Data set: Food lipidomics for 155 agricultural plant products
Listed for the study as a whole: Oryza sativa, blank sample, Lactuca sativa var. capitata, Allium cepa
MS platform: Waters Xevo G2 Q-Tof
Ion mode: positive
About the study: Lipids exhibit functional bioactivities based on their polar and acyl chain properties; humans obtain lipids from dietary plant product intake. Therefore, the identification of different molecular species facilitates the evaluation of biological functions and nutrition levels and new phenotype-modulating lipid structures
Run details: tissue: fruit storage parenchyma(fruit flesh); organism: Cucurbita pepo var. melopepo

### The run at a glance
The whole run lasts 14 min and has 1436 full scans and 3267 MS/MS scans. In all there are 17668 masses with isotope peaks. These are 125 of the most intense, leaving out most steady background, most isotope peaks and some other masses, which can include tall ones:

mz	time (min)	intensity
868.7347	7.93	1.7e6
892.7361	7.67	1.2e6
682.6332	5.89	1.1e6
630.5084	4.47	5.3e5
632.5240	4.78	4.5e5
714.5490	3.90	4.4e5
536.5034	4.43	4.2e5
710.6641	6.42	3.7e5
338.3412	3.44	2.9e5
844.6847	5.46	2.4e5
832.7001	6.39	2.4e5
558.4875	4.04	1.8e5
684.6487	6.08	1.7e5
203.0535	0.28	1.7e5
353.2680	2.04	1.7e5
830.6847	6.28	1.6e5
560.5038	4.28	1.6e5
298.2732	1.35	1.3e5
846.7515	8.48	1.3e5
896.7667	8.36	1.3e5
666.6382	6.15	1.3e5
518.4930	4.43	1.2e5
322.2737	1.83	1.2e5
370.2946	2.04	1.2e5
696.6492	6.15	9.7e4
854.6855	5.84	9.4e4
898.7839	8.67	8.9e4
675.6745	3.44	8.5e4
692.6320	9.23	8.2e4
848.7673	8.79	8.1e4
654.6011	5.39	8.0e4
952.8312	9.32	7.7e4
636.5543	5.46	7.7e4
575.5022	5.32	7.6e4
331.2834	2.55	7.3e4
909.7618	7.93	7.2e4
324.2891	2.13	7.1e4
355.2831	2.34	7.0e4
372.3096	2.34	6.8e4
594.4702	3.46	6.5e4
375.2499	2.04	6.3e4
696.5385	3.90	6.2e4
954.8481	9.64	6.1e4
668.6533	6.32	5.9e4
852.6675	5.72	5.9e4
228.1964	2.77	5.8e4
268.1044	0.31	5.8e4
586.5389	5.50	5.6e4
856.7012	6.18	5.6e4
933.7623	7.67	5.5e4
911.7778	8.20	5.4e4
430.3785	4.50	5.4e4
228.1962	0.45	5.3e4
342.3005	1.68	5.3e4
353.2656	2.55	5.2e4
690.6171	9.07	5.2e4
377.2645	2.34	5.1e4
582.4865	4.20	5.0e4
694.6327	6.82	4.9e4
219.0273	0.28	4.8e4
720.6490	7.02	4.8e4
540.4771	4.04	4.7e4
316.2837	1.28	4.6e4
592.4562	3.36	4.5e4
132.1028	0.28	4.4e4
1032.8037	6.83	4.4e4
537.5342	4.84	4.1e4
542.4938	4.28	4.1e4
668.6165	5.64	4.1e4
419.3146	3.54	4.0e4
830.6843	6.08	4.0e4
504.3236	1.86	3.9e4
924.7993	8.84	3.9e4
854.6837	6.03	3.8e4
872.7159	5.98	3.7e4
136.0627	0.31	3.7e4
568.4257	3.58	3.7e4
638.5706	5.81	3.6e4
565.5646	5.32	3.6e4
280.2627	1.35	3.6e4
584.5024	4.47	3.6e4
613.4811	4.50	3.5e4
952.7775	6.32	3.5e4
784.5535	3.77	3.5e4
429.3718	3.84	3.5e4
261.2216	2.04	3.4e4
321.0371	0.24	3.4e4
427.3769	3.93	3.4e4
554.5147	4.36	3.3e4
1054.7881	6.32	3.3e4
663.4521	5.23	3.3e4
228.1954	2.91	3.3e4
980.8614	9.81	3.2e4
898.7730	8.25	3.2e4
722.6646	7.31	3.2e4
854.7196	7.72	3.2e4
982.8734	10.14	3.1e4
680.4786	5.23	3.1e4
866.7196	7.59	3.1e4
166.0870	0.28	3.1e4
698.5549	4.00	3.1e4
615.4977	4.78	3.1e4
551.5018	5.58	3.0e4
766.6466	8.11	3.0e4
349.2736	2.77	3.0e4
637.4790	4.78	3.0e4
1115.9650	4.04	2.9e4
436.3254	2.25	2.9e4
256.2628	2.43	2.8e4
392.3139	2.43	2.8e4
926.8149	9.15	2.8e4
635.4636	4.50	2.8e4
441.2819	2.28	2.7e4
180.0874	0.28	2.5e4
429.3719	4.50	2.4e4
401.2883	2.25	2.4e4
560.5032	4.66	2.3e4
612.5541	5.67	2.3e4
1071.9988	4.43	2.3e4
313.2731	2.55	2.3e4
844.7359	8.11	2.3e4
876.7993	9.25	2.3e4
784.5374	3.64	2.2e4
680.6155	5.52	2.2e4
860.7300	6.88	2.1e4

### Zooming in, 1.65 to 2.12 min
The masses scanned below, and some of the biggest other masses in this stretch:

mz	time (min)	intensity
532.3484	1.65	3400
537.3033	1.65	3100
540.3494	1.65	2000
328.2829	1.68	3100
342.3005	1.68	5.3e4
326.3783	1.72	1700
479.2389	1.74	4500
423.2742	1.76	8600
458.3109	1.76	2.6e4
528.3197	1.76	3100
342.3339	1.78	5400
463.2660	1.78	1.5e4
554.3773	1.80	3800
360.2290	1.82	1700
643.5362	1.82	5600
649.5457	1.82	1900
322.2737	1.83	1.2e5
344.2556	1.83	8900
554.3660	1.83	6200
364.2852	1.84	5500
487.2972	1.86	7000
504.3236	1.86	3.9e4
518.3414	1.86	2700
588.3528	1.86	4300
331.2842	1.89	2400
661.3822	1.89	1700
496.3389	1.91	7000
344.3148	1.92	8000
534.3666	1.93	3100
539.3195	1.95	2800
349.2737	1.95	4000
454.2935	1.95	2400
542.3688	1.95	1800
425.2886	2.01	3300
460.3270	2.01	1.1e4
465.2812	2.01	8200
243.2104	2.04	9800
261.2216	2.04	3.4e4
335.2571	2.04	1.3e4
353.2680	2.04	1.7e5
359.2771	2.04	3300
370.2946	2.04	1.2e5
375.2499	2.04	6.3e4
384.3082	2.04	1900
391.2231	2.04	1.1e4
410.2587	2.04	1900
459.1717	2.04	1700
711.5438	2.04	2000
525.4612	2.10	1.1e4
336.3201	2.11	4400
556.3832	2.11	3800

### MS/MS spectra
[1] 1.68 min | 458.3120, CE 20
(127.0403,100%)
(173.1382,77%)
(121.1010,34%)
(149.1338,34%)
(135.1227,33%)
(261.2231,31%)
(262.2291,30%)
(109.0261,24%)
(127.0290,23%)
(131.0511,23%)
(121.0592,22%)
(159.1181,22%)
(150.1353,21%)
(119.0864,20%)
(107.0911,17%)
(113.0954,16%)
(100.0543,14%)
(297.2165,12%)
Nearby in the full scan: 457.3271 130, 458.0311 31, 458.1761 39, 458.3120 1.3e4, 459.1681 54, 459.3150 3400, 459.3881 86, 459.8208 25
Small ions: 149.1338 C11H17+, 119.0864 C9H11+.

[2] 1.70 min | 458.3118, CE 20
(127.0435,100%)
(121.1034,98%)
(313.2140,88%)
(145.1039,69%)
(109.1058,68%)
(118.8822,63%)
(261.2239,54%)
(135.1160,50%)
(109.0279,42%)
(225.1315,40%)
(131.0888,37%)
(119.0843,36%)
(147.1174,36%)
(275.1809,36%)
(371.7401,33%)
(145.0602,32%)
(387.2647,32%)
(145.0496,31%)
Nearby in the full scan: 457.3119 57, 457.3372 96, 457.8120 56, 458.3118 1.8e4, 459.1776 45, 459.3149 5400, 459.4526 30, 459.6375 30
Small ions: 147.1174 C11H15+.

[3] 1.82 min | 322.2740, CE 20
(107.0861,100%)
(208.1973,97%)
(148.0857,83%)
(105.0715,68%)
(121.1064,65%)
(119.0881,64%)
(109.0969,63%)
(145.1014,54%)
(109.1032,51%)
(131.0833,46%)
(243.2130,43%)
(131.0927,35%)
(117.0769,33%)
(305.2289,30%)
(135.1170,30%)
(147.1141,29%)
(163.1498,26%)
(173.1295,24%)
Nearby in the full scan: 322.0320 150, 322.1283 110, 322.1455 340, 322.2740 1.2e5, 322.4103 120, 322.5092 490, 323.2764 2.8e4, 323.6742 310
Ion formula probably C20H36NO2+. Some main peaks are unassigned, so the spectrum may be mixed.

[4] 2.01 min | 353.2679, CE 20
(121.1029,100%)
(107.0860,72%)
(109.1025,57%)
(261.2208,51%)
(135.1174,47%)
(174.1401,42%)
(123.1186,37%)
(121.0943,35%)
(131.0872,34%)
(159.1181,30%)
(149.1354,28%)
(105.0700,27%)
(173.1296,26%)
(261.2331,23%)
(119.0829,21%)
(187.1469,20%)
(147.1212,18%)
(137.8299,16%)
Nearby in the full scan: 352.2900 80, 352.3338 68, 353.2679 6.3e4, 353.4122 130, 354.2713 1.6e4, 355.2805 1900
Composition C21H37O4+; not identified further. Some main peaks are unassigned, so the spectrum may be mixed.

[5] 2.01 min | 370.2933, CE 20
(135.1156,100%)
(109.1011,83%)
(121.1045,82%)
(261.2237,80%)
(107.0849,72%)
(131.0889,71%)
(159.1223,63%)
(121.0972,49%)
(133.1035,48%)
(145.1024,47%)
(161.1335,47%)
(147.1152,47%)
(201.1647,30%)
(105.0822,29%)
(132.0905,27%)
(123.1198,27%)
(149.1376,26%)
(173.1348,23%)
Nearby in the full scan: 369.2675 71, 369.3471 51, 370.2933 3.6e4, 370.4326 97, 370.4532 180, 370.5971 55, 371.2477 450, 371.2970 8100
Appears at about the same time as scan 4, and the two masses fit one molecule, C21H36O4, as [M+H]+ there and [M+NH4]+ here. That would make the ion C21H40NO4+.
Annotated peaks:
m/z 107.0849 C8H11+
m/z 109.1011 C8H13+
m/z 135.1156 C10H15+
m/z 145.1024 C11H13+
m/z 161.1335 C12H17+
m/z 201.1647 C15H21+
m/z 261.2237 C18H29O+

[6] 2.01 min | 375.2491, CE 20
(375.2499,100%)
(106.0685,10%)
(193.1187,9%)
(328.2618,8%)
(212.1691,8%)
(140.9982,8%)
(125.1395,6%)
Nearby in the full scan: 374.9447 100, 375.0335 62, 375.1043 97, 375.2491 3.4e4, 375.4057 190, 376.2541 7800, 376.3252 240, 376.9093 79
Appears at about the same time as scan 5, and the two masses fit one molecule, C21H36O4, as [M+NH4]+ there and [M+Na]+ here. The ion is then C21H36NaO4+.

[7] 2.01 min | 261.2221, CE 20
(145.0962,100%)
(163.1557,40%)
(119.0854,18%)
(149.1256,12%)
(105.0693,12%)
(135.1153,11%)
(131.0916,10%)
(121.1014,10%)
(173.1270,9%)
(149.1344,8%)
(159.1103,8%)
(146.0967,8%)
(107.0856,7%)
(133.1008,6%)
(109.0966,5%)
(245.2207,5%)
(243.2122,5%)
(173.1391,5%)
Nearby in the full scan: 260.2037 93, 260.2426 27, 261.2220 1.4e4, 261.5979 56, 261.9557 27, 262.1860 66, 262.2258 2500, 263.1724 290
Comes out with scan 4, whose fragments include this mass, so it may be a piece formed before the scan. Going by this scan only: Composition C18H29O+; not identified further. May be an in-source fragment. Some main peaks are unassigned, so the spectrum may be mixed.

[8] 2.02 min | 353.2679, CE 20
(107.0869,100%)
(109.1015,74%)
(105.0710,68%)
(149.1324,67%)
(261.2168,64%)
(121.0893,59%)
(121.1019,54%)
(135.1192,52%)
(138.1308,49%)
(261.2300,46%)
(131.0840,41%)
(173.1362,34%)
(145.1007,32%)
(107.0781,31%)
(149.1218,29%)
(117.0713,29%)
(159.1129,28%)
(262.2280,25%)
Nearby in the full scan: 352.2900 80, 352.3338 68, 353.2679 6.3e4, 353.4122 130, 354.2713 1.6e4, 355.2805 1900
Appears at about the same time as scan 5, and the two masses fit one molecule, C21H36O4, as [M+NH4]+ there and [M+H]+ here. That would make the ion C21H37O4+.

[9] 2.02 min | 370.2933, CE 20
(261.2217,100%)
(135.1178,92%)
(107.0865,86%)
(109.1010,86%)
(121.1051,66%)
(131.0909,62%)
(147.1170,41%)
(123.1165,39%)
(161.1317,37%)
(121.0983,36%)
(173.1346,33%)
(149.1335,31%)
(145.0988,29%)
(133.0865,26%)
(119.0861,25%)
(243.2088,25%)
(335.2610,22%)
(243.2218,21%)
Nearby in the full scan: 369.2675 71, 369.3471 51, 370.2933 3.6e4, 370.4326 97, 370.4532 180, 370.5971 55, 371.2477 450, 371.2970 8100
Elutes with scan 4, and together they fit one molecule, C21H36O4, as [M+H]+ there and [M+NH4]+ here. That would make the ion C21H40NO4+.
Annotated peaks:
m/z 107.0865 C8H11+
m/z 109.1010 C8H13+
m/z 119.0861 C9H11+
m/z 123.1165 C9H15+
m/z 135.1178 C10H15+
m/z 147.1170 C11H15+
m/z 149.1335 C11H17+
m/z 161.1317 C12H17+
m/z 243.2088 C18H27+
m/z 261.2217 C18H29O+
m/z 335.2610 C21H35O3+ loss of H2O + NH3

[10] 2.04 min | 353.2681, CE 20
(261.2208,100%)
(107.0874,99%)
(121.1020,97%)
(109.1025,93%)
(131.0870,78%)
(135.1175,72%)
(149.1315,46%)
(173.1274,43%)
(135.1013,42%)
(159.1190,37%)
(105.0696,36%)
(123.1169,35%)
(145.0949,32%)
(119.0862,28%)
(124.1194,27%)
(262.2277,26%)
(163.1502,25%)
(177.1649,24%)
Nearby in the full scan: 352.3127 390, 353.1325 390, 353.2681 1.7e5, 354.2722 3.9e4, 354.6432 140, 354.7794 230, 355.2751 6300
Elutes with scan 5, and together they fit one molecule, C21H36O4, as [M+NH4]+ there and [M+H]+ here. So this ion is probably C21H37O4+.
Annotated peaks:
m/z 105.0696 C8H9+
m/z 109.1025 C8H13+
m/z 119.0862 C9H11+
m/z 121.1020 C9H13+
m/z 123.1169 C9H15+
m/z 131.0870 C10H11+
m/z 135.1013 C6H15O3+
m/z 135.1175 C10H15+
m/z 149.1315 C11H17+
m/z 177.1649 C13H21+
m/z 261.2208 C18H29O+ loss of C3H8O3

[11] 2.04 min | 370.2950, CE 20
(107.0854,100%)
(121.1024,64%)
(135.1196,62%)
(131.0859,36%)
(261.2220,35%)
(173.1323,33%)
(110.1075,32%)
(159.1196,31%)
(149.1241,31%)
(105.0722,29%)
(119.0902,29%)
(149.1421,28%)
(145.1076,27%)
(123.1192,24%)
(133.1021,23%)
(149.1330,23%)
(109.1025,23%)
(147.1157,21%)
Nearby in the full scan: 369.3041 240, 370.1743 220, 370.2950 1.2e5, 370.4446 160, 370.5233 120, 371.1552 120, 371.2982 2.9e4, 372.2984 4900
Comes out with scan 4, and the two masses fit one molecule, C21H36O4, as [M+H]+ there and [M+NH4]+ here. That would make the ion C21H40NO4+.
Annotated peaks:
m/z 107.0854 C8H11+
m/z 109.1025 C8H13+
m/z 121.1024 C9H13+
m/z 131.0859 C10H11+
m/z 133.1021 C10H13+
m/z 147.1157 C11H15+
m/z 149.1330 C11H17+
m/z 173.1323 C13H17+
m/z 261.2220 C18H29O+

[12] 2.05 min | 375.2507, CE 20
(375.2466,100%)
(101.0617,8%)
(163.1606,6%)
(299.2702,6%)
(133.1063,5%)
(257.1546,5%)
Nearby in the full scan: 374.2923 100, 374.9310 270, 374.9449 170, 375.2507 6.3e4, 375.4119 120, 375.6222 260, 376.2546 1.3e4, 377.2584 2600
Elutes with scan 5, and the two masses fit one molecule, C21H36O4, as [M+NH4]+ there and [M+Na]+ here. So this ion is probably C21H36NaO4+.

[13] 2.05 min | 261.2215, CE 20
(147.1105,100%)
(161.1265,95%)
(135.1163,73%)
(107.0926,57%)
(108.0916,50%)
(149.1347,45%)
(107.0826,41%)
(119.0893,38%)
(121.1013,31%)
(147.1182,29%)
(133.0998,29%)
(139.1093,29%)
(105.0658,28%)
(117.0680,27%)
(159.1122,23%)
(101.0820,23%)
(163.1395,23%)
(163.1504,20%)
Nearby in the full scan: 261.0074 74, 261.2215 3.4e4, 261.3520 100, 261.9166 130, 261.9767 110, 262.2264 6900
Comes out with scan 4, which has this ion among its fragments, so it may be a piece broken off in the ion source. Without that clue: Composition C18H29O+; not identified further. May be an in-source fragment. Some main peaks are unassigned, so the spectrum may be mixed.

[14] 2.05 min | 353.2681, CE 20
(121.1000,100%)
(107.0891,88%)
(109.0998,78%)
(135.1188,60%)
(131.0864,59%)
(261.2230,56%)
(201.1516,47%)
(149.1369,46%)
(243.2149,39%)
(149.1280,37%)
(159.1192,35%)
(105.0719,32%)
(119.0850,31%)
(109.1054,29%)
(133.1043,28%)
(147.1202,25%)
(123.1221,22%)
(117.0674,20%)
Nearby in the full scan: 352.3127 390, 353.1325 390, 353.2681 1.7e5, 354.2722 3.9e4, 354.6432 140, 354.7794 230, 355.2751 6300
Appears at about the same time as scan 5, and the two masses fit one molecule, C21H36O4, as [M+NH4]+ there and [M+H]+ here. That would make the ion C21H37O4+.

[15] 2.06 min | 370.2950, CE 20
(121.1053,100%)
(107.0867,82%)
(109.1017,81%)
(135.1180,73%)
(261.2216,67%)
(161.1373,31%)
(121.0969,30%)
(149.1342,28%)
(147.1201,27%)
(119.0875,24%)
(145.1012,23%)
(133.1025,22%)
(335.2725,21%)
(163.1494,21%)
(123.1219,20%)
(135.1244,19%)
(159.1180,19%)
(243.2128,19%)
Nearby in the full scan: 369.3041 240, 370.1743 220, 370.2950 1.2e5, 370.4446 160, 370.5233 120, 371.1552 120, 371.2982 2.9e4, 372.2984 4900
Comes out with scan 4, and the two masses fit one molecule, C21H36O4, as [M+H]+ there and [M+NH4]+ here. That would make the ion C21H40NO4+.
Annotated peaks:
m/z 107.0867 C8H11+
m/z 109.1017 C8H13+
m/z 133.1025 C10H13+
m/z 135.1180 C10H15+
m/z 145.1012 C11H13+
m/z 159.1180 C12H15+
m/z 163.1494 C12H19+
m/z 243.2128 C18H27+
m/z 261.2216 C18H29O+

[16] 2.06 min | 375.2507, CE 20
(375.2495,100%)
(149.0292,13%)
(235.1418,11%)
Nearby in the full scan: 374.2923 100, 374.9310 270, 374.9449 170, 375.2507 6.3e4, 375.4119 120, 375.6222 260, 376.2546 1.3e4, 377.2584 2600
Comes out with scan 5, and together they fit one molecule, C21H36O4, as [M+NH4]+ there and [M+Na]+ here. The ion is then C21H36NaO4+.

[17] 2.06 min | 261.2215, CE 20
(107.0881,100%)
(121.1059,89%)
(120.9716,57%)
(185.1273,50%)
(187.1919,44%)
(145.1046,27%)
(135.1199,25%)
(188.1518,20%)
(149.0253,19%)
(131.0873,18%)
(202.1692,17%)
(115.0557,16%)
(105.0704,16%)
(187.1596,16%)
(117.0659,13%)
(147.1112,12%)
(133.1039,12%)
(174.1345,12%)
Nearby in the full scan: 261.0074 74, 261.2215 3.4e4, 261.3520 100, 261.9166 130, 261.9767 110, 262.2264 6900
Comes out with scan 15, which has this ion among its fragments, so it may be a piece formed before the scan. From this scan alone: Composition C18H29O+; not identified further. May be an in-source fragment. Some main peaks are unassigned, so the spectrum may be mixed.

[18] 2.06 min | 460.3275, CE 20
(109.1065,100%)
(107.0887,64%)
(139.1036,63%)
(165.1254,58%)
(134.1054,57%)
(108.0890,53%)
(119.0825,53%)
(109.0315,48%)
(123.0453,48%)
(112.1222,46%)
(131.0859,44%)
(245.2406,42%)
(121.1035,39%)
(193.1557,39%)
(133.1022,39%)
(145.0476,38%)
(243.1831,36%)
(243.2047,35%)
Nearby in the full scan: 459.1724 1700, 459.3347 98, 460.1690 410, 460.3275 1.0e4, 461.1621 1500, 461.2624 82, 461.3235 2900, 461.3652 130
Small ions: 131.0859 C10H11+.

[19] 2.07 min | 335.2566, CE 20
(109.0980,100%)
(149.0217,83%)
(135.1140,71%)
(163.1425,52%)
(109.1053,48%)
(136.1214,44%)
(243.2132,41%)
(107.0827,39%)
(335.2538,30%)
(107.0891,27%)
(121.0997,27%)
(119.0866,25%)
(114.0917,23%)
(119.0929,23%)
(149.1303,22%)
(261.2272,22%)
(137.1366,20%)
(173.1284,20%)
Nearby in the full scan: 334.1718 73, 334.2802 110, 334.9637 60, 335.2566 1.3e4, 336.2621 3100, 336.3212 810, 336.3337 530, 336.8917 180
Composition C21H35O3+; not identified further. This ion alone may not settle the call. Some main peaks are unassigned, so the spectrum may be mixed.

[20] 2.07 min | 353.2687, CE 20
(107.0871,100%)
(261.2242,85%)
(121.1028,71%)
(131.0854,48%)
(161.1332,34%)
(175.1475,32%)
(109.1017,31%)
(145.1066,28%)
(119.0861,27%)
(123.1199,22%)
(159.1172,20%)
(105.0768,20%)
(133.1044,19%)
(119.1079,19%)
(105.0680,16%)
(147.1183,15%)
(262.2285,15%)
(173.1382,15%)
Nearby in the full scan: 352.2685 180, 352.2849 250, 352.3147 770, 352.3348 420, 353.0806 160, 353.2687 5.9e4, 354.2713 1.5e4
Elutes with scan 5, and together they fit one molecule, C21H36O4, as [M+NH4]+ there and [M+H]+ here. The ion is then C21H37O4+.
Annotated peaks:
m/z 107.0871 C8H11+
m/z 109.1017 C8H13+
m/z 119.0861 C9H11+
m/z 119.1079 C6H15O2+
m/z 121.1028 C9H13+
m/z 131.0854 C10H11+
m/z 147.1183 C11H15+
m/z 159.1172 C12H15+
m/z 161.1332 C12H17+
m/z 175.1475 C13H19+

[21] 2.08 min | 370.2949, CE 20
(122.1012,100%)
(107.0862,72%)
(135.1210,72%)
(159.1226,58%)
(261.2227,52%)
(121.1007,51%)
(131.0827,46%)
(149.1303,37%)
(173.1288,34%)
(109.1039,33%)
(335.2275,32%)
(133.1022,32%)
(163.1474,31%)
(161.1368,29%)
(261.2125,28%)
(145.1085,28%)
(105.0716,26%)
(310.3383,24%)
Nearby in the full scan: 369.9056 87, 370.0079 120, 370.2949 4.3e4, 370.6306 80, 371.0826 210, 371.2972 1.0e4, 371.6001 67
Appears at about the same time as scan 4, and the two masses fit one molecule, C21H36O4, as [M+H]+ there and [M+NH4]+ here. So this ion is probably C21H40NO4+.

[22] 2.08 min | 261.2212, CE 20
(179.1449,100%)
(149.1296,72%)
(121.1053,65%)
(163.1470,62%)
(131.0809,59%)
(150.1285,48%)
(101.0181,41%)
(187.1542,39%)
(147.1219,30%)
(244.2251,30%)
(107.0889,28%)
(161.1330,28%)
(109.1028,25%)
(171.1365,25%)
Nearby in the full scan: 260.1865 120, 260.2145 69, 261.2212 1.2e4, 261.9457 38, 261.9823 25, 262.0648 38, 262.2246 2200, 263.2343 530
Elutes with scan 15, which has this ion among its fragments, so it may be a piece formed before the scan. Going by this scan only: Composition C18H29O+; not identified further. May be an in-source fragment. Some main peaks are unassigned, so the spectrum may be mixed.

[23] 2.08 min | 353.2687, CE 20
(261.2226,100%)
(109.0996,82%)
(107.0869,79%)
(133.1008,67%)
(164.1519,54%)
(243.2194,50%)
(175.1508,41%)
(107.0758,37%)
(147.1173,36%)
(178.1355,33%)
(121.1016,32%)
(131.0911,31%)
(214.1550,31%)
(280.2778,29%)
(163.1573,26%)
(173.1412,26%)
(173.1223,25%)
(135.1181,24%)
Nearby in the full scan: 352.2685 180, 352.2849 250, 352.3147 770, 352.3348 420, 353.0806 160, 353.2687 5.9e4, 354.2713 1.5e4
Comes out with scan 5, and the two masses fit one molecule, C21H36O4, as [M+NH4]+ there and [M+H]+ here. That would make the ion C21H37O4+.

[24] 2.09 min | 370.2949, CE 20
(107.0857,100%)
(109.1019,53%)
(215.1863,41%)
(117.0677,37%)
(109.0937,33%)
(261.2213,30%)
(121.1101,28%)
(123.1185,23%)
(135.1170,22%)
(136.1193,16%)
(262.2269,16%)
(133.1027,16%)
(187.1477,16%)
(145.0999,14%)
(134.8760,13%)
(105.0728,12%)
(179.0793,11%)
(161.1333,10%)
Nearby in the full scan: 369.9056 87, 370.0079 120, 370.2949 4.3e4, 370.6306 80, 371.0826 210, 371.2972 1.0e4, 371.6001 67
Comes out with scan 4, and the two masses fit one molecule, C21H36O4, as [M+H]+ there and [M+NH4]+ here. So this ion is probably C21H40NO4+.
Annotated peaks:
m/z 107.0857 C8H11+
m/z 109.1019 C8H13+
m/z 123.1185 C9H15+
m/z 133.1027 C10H13+
m/z 135.1170 C10H15+
m/z 145.0999 C11H13+
m/z 161.1333 C12H17+
m/z 187.1477 C14H19+
m/z 261.2213 C18H29O+

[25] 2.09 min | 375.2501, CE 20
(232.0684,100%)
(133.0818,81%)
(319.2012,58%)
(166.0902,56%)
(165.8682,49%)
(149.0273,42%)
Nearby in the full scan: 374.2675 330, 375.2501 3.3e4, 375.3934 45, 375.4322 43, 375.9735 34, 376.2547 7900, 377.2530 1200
Appears at about the same time as scan 5, and the two masses fit one molecule, C21H36O4, as [M+NH4]+ there and [M+Na]+ here. That would make the ion C21H36NaO4+.

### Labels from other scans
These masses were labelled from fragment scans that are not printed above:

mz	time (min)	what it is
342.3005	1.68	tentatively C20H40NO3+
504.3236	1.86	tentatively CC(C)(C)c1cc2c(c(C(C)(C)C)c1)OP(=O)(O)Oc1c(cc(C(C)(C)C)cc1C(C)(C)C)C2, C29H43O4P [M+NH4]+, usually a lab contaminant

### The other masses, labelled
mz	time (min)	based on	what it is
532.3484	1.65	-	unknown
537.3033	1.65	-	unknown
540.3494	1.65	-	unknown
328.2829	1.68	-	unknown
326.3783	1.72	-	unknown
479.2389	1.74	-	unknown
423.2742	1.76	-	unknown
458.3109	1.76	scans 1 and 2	unknown
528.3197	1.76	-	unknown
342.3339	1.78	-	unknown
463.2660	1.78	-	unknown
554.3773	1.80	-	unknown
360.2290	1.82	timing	probably [M+K]+ of the molecule that gives 322.2737 (tentatively C20H35NO2)
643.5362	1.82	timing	probably [2M+H]+ of the molecule that gives 322.2737 (tentatively C20H35NO2)
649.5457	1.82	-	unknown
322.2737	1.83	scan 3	tentatively C20H36NO2+ (the spectrum may be mixed), which with 344.2556, 360.2290 and 643.5362 fits [M+H]+ of C20H35NO2
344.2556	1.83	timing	probably [M+Na]+ of the molecule that gives 322.2737 (tentatively C20H35NO2)
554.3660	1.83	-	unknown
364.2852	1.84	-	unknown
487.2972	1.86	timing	probably [M+H]+ of the molecule that gives 504.3236 (C29H43O4P), usually a lab contaminant
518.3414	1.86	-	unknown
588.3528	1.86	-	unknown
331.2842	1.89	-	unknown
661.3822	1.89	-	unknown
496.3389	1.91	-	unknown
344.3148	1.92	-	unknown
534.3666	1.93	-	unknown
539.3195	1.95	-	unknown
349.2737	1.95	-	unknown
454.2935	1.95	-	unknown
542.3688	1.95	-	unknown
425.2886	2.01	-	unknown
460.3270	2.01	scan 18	unknown
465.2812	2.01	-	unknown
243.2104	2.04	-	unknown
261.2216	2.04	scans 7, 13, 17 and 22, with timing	C18H29O+, probably an in-source fragment of the molecule that gives 353.2680 (C21H36O4)
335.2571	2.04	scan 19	probably C21H35O3+ (the spectrum may be mixed)
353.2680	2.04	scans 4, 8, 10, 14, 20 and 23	probably C21H36O4 [M+H]+
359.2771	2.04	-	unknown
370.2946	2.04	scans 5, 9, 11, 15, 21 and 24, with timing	probably [M+NH4]+ of the molecule that gives 353.2680 (C21H36O4)
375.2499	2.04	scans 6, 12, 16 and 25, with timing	probably [M+Na]+ of the molecule that gives 353.2680 (C21H36O4)
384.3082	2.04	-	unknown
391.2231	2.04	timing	probably [M+K]+ of the molecule that gives 353.2680 (C21H36O4)
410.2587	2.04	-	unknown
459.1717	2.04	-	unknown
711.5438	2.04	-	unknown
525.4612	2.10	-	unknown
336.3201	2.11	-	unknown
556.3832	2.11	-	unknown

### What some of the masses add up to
- At 1.83 min, 4 masses probably come from one molecule, C20H35NO2: 322.2737 [M+H]+, 344.2556 [M+Na]+, 360.2290 [M+K]+ and 643.5362 [2M+H]+.
- At 1.86 min, 2 masses probably come from one molecule, tentatively CC(C)(C)c1cc2c(c(C(C)(C)C)c1)OP(=O)(O)Oc1c(cc(C(C)(C)C)cc1C(C)(C)C)C2 (C29H43O4P), usually a lab contaminant: 504.3236 [M+NH4]+ and 487.2972 [M+H]+.
- At 2.04 min, 5 masses probably come from one molecule, C21H36O4: 353.2680 [M+H]+, 375.2499 [M+Na]+, 370.2946 [M+NH4]+, 391.2231 [M+K]+ and 261.2216 fragment.